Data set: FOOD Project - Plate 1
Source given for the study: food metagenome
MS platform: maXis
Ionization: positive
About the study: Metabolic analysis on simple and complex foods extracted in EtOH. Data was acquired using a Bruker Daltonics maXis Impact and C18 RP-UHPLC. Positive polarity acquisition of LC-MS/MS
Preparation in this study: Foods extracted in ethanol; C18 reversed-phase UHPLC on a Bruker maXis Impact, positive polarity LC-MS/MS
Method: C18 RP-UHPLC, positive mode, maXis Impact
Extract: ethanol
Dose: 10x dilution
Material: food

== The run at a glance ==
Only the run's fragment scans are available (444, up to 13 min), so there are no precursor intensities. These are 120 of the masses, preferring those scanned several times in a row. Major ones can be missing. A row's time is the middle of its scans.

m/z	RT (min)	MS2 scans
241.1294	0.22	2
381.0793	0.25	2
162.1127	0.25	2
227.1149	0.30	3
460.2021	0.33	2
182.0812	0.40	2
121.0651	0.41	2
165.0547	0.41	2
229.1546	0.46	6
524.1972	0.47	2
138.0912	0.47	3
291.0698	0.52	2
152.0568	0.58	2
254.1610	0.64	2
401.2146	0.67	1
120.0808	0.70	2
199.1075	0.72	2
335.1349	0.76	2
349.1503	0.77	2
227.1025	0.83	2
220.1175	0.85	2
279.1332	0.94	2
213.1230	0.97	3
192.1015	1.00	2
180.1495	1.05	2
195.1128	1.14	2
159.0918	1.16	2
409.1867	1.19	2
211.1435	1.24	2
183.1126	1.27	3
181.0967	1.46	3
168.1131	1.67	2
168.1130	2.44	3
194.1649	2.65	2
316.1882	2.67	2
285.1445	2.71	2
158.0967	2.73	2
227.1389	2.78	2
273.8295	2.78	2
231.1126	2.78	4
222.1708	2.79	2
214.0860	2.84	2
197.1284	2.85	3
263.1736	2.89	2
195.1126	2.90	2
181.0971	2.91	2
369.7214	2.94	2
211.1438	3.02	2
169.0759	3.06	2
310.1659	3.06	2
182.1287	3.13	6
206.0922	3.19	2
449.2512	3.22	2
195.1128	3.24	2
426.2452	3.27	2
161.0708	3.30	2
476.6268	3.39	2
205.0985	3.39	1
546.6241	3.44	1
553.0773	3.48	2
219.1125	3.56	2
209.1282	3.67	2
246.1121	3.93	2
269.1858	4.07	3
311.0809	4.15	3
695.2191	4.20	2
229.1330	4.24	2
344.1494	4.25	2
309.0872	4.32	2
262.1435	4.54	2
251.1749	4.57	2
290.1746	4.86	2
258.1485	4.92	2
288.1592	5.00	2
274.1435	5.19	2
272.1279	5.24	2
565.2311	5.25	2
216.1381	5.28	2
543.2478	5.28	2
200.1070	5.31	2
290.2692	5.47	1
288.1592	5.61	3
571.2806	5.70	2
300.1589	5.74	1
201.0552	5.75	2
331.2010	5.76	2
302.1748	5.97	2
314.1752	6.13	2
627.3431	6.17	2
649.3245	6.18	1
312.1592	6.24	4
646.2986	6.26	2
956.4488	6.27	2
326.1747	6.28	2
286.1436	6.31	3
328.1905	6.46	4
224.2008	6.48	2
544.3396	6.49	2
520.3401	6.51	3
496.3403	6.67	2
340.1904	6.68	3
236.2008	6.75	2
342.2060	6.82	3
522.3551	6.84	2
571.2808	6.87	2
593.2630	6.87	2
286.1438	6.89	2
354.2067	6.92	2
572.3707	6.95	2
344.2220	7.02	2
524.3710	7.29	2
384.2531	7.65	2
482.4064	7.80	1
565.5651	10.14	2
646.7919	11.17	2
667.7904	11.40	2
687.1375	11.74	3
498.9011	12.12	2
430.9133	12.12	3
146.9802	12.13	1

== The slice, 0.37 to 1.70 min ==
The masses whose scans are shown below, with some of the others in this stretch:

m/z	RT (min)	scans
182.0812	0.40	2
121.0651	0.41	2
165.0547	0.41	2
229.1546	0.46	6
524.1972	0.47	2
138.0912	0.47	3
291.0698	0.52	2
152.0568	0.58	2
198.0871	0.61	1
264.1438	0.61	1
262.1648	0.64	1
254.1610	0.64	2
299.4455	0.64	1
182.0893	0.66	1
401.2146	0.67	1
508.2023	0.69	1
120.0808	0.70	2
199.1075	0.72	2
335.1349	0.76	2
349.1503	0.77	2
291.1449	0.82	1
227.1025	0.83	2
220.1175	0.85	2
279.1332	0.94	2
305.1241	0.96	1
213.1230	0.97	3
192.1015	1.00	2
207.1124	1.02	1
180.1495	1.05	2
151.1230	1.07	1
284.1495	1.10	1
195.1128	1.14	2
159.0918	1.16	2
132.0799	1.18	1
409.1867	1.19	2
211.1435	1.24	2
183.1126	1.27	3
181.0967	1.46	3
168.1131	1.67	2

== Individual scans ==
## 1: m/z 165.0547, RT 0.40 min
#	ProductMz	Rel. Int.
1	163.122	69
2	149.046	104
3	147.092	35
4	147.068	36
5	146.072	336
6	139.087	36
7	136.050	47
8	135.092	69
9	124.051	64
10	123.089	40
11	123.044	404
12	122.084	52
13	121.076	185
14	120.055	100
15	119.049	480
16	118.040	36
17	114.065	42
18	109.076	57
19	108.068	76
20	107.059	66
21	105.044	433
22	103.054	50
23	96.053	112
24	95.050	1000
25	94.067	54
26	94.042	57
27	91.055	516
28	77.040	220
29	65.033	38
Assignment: The ion is C9H9O3+. A better scan would help confirm this.
Peak assignments:
- 123.044: C7H7O2+ (loss of C2H2O)
- 119.049: C8H7O+ (loss of CH2O2)
- 103.054: C8H7+ (loss of CH2O3)
- 95.050: C6H7O+ (loss of C3H2O2)
- 91.055: C7H7+ (loss of C2H2O3)

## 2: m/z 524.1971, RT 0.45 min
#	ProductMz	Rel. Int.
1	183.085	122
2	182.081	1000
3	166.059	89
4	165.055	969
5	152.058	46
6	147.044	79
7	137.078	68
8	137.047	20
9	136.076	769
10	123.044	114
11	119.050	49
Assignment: Low-mass fragments fit 136.076 C8H10NO+, 123.044 C7H7O2+. Often a marker: 136.076 (tyrosine immonium); isomers are possible.

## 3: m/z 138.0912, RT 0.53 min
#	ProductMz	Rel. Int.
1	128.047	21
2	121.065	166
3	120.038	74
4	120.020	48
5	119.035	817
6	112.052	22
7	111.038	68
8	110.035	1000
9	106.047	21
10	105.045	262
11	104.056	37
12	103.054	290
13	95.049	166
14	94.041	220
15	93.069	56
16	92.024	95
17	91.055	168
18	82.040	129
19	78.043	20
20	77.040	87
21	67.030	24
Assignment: The ion is C8H12NO+.

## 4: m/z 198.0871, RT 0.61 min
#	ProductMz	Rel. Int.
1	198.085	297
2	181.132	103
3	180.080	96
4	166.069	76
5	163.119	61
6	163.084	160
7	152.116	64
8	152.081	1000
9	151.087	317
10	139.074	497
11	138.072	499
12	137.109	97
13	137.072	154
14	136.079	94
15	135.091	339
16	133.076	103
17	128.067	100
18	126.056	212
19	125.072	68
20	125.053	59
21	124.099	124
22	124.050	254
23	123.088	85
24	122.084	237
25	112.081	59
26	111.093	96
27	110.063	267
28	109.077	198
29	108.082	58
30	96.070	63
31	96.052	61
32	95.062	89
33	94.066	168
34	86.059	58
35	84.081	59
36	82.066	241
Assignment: Ion formula probably C8H12N3O3+.
Peak assignments:
- 152.081: C7H10N3O+ (loss of CH2O2)
- 139.074: C6H9N3O+•
- 137.072: C7H9N2O+ (loss of CH3NO2)
- 124.050: C5H6N3O+ (loss of C3H6O2)
- 122.084: C7H10N2+•
- 111.093: C6H11N2+ (loss of C2HNO3)
- 109.077: C6H9N2+ (loss of C2H3NO3)
- 108.082: C7H10N+ (loss of CH2N2O3)
- 94.066: C6H8N+
- 86.059: C4H8NO+
- 84.081: C5H10N+
- 82.066: C5H8N+

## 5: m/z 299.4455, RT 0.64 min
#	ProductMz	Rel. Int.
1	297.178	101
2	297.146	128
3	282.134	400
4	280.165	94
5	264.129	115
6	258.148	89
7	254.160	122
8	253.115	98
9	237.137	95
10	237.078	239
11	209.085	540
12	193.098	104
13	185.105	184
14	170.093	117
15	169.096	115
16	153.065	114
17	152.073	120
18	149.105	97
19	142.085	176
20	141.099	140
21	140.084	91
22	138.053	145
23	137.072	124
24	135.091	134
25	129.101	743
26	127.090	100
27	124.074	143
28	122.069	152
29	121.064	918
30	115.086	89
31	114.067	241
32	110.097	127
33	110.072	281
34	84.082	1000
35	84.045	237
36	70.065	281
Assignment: Low-mass fragments fit 84.045 C4H6NO+, 70.065 C4H8N+. Often a marker: 84.045 (glutamate or glutamine fragment), 70.065 (proline immonium); isomers are possible.

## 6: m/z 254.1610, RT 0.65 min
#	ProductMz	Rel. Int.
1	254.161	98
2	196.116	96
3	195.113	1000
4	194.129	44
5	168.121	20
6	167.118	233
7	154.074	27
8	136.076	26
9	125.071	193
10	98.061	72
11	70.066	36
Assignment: Tentatively Verpacamide A, NC(N)=NCCCC1NC(=O)C2CCCN2C1=O or a related isomer (C11H19N5O2, [M+H]+). Likely class: Carboxylic acids and derivatives.
Peak assignments:
- 254.161: C11H20N5O2+ (precursor)
- 195.113: C10H15N2O2+ (loss of CH5N3)
- 194.129: C10H16N3O+ (loss of CH4N2O)
- 167.118: C9H15N2O+ (loss of C2H5N3O)
- 125.071: C6H9N2O+
- 98.061: C5H8NO+

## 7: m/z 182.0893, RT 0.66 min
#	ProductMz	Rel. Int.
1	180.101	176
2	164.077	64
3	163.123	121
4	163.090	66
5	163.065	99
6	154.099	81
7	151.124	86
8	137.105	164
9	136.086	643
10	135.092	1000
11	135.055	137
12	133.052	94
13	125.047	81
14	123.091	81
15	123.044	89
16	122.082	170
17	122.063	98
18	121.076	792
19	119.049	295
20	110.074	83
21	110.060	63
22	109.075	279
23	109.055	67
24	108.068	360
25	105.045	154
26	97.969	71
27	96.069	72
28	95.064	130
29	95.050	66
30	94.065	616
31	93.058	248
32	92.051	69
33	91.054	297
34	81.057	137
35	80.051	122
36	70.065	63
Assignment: Low-mass fragments fit 70.065 C4H8N+.

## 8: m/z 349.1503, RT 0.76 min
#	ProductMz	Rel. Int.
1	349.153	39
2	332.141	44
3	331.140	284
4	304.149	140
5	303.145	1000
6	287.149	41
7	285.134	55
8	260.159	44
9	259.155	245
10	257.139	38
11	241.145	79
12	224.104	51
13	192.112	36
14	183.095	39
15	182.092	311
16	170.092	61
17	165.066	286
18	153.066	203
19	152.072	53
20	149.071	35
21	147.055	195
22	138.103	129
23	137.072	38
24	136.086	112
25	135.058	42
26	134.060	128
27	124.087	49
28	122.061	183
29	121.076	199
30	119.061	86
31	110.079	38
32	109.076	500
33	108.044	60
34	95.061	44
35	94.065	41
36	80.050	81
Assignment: Ion C16H21N4O5+, likely [M+H]+ of C16H20N4O5; structure open.
Peak assignments:
- 349.153: C16H21N4O5+ (precursor)
- 331.140: C16H19N4O4+ (loss of H2O)
- 303.145: C15H19N4O3+ (loss of CH2O2)
- 287.149: C15H19N4O2+ (loss of CH2O3)
- 285.134: C15H17N4O2+ (loss of CH2O2 + H2O)
- 259.155: C14H19N4O+ (loss of C2H2O4)
- 241.145: C14H17N4+
- 182.092: C8H12N3O2+
- 170.092: C7H12N3O2+
- 165.066: C8H9N2O2+
- 153.066: C7H9N2O2+
- 147.055: C8H7N2O+
- 138.103: C7H12N3+
- 136.086: C7H10N3+
- 134.060: C8H8NO+
- 124.087: C6H10N3+
- 122.061: C7H8NO+
- 121.076: C7H9N2+
- 119.061: C7H7N2+
- 109.076: C6H9N2+
- 108.044: C6H6NO+
- 95.061: C5H7N2+
- 94.065: C6H8N+
- 80.050: C5H6N+

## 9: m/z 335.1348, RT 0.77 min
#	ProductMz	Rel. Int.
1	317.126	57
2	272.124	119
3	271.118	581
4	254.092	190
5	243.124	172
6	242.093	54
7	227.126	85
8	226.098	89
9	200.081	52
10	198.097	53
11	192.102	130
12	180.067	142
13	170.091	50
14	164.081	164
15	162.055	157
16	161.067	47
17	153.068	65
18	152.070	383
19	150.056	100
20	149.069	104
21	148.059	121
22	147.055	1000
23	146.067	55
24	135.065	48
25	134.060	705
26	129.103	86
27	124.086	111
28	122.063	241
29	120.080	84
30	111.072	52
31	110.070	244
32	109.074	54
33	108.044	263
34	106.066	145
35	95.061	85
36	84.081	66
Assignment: Ion C15H19N4O5+, likely [M+H]+ of C15H18N4O5; structure open. Likely class: Carboxylic acids and derivatives.
Peak assignments:
- 317.126: C15H17N4O4+ (loss of H2O)
- 271.118: C14H15N4O2+ (loss of CH2O2 + H2O)
- 254.092: C14H12N3O2+
- 242.093: C13H12N3O2+ (loss of C2H7NO3)
- 226.098: C13H12N3O+
- 192.102: C11H14NO2+
- 170.091: C7H12N3O2+
- 164.081: C8H10N3O+
- 162.055: C9H8NO2+
- 161.067: C4H9N4O3+
- 152.070: C8H10NO2+
- 150.056: C8H8NO2+
- 147.055: C8H7N2O+
- 134.060: C8H8NO+
- 129.103: C6H13N2O+
- 124.086: C6H10N3+
- 120.080: C8H10N+
- 110.070: C5H8N3+
- 108.044: C6H6NO+
- 106.066: C7H8N+
- 95.061: C5H7N2+
- 84.081: C5H10N+

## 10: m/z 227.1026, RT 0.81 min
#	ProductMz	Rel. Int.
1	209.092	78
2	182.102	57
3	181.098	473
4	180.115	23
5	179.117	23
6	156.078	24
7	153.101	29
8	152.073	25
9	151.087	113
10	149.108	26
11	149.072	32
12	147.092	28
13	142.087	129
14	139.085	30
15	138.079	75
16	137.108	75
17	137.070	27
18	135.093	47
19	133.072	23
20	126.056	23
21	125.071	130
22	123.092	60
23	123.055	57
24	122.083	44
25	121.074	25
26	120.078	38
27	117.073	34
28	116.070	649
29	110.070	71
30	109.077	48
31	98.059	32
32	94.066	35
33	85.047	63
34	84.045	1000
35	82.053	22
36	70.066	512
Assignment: Tentatively PyroGlu-Pro, O=C1CCC(C(=O)N2CCCC2C(=O)O)N1 or a related isomer (C10H14N2O4, [M+H]+). Likely class: Carboxylic acids and derivatives.
Peak assignments:
- 209.092: C10H13N2O3+ (loss of H2O)
- 181.098: C9H13N2O2+ (loss of CH2O2)
- 151.087: C8H11N2O+ (loss of C2H4O3)
- 142.087: C7H12NO2+ (loss of C3H3NO2)
- 137.108: C8H13N2+ (loss of C2H2O4)
- 135.093: C8H11N2+ (loss of C2H4O4)
- 125.071: C6H9N2O+
- 123.092: C7H11N2+
- 123.055: C6H7N2O+
- 116.070: C5H10NO2+
- 109.077: C6H9N2+
- 84.045: C4H6NO+

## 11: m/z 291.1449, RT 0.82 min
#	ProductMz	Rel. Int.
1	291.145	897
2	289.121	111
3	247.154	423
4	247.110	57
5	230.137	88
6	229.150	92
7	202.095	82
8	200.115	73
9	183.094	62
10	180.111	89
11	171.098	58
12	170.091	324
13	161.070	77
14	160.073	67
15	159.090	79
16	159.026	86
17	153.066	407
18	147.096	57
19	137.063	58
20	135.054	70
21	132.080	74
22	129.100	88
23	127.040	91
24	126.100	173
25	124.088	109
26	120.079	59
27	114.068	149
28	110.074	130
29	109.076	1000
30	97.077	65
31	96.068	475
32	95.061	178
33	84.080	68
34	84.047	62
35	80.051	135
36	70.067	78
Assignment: Low-mass fragments fit 153.066 C7H9N2O2+, 109.076 C6H9N2+, 97.077 C5H9N2+, 95.061 C5H7N2+.

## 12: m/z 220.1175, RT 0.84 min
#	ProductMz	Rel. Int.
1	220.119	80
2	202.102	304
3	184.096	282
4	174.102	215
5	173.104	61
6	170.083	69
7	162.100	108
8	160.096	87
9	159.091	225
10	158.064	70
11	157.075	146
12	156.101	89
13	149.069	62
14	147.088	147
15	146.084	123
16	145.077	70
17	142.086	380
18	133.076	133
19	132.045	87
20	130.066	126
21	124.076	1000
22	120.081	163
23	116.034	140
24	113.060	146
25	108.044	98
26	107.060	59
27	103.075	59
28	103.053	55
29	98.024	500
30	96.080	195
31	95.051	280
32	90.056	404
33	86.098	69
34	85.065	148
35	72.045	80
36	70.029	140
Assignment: Likely pantothenic acid, CC(C)(CO)C(O)C(=O)NCCC(=O)O (C9H17NO5, [M+H]+). Likely class: Organooxygen compounds.
Possible structures for C9H17NO5 [M+H]+ (probability):
- pantothenic acid, CC(C)(CO)C(O)C(=O)NCCC(=O)O, p=90%
- other, p=10%
Peak assignments:
- 220.119: C9H18NO5+ (precursor)
- 184.096: C9H14NO3+ (loss of 2 H2O)
- 156.101: C8H14NO2+ (loss of CH2O2 + H2O)
- 142.086: C7H12NO2+ (loss of C2H6O3)
- 132.045: C8H6NO+
- 130.066: C9H8N+
- 124.076: C7H10NO+
- 120.081: C8H10N+
- 116.034: C4H6NO3+ from *C(=O)NCCC(=O)O
- 113.060: C6H9O2+
- 108.044: C6H6NO+
- 103.075: C5H11O2+ from *C(O)C(C)(C)CO
- 103.053: C8H7+
- 98.024: C4H4NO2+
- 96.080: C6H10N+
- 90.056: C3H8NO2+
- 85.065: C5H9O+
- 72.045: C3H6NO+
- 70.029: C3H4NO+

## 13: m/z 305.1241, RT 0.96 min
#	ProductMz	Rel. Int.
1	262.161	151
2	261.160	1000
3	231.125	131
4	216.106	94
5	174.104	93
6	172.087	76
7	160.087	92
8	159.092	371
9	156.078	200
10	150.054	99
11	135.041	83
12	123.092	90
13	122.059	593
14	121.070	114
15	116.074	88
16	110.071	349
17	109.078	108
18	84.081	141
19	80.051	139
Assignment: Low-mass fragments fit 172.087 C10H10N3+, 160.087 C9H10N3+, 159.092 C10H11N2+, 123.092 C7H11N2+, 84.081 C5H10N+. Often a marker: 159.092 (tryptophan immonium); isomers are possible.

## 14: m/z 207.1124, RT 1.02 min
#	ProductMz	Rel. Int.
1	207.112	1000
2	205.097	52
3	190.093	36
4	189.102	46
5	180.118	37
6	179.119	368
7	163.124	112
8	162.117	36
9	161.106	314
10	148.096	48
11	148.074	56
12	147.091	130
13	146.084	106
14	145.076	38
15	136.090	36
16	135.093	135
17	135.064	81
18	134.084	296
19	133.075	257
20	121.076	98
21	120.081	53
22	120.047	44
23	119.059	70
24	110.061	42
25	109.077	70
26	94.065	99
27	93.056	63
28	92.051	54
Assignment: Ion formula probably C11H15N2O2+. The call may need more than this one scan.
Peak assignments:
- 207.112: C11H15N2O2+ (precursor)
- 189.102: C11H13N2O+ (loss of H2O)
- 179.119: C10H15N2O+ (loss of CO)
- 163.124: C10H15N2+ (loss of CO2)
- 147.091: C9H11N2+ (loss of C2H4O2)
- 146.084: C9H10N2+•
- 145.076: C9H9N2+ (loss of C2H6O2)
- 134.084: C8H10N2+•
- 133.075: C8H9N2+ (loss of C3H6O2)
- 121.076: C7H9N2+ (loss of C4H6O2)
- 120.081: C8H10N+ (loss of C3H5NO2)
- 110.061: C6H8NO+ (loss of C5H7NO)
- 109.077: C6H9N2+ (loss of C5H6O2)
- 94.065: C6H8N+

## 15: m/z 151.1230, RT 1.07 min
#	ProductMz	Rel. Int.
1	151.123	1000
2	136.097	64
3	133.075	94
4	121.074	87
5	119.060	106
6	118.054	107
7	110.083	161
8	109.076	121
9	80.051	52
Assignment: Ion C9H15N2+, likely [M+H]+ of C9H14N2; structure open.

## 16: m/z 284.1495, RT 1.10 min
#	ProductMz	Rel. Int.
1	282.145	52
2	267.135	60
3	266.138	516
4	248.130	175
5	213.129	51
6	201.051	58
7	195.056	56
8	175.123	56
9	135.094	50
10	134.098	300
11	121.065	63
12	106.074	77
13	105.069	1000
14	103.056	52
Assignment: Ion C14H22NO5+, likely [M+H]+ of C14H21NO5; structure open. A better scan would help confirm this.
Possible structures for C14H21NO5 [M+H]+ (probability):
- 3,4,5,6-tetrahydroxy-2-(2-phenylethylamino)hexanal, O=CC(NCCc1ccccc1)C(O)C(O)C(O)CO, p=13%
- OCC1OC(O)(CNCCc2ccccc2)C(O)C1O (in silico), p=5%
- OC1COC(O)(CNCCc2ccccc2)C(O)C1O (in silico), p=5%
- OCC1(O)OC(CNCCc2ccccc2)C(O)C1O, p=3%
- other, p=74%
Peak assignments:
- 266.138: C14H20NO4+ (loss of H2O)
- 121.065: C8H9O+
- 105.069: C8H9+

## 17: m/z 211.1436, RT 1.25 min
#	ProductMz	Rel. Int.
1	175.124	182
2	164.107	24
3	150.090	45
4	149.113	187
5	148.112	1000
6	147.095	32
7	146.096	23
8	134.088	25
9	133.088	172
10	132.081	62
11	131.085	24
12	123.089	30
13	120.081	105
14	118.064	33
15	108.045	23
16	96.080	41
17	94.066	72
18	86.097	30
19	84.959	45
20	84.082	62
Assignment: Ion C11H19N2O2+, likely [M+H]+ of C11H18N2O2; structure open.
Peak assignments:
- 148.112: C10H14N+ (loss of CH5NO2)
- 132.081: C9H10N+
- 120.081: C8H10N+ (loss of C3H9NO2)
- 96.080: C6H10N+
- 94.066: C6H8N+

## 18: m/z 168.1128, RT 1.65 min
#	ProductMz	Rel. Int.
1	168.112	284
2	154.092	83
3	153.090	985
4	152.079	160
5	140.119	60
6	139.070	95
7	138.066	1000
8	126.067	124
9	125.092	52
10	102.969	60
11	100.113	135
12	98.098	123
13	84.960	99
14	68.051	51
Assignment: Ion formula probably C8H14N3O+. The call may need more than this one scan.
Peak assignments:
- 168.112: C8H14N3O+ (precursor)
- 153.090: C7H11N3O+•
- 138.066: C6H8N3O+ (loss of C2H6)
- 100.113: C6H14N+ (loss of C2N2O)

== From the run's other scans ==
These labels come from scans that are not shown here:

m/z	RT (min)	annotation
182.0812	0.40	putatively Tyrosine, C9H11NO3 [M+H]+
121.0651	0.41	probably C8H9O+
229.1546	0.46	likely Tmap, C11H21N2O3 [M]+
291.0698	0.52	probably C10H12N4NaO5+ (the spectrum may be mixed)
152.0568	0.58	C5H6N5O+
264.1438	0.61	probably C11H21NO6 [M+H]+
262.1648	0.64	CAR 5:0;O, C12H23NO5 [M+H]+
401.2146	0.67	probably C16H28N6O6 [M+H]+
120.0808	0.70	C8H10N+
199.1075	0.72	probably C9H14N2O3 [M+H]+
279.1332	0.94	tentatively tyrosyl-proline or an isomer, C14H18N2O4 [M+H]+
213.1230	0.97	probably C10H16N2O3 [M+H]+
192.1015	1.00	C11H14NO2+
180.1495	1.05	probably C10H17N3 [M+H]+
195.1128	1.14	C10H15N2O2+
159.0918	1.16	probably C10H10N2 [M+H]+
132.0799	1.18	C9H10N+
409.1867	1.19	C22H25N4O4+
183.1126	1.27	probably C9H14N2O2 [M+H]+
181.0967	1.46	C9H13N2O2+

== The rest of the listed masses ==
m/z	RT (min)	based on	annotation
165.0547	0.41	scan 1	probably C9H9O3+
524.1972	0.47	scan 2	not assigned
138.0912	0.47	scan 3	probably C8H12NO+
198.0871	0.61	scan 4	tentatively C8H12N3O3+
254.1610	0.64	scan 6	tentatively Verpacamide A or an isomer, C11H19N5O2 [M+H]+
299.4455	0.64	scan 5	not assigned
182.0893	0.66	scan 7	not assigned
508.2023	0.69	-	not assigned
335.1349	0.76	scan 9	probably C15H18N4O5 [M+H]+
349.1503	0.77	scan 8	probably C16H20N4O5 [M+H]+
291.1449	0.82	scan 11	not assigned
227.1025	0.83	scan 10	tentatively PyroGlu-Pro or an isomer, C10H14N2O4 [M+H]+
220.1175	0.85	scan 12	likely pantothenic acid, C9H17NO5 [M+H]+
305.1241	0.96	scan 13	not assigned
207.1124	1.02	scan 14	tentatively C11H15N2O2+
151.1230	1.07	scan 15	probably C9H14N2 [M+H]+
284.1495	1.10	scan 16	probably C14H21NO5 [M+H]+
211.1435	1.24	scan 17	probably C11H18N2O2 [M+H]+
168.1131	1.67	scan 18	tentatively C8H14N3O+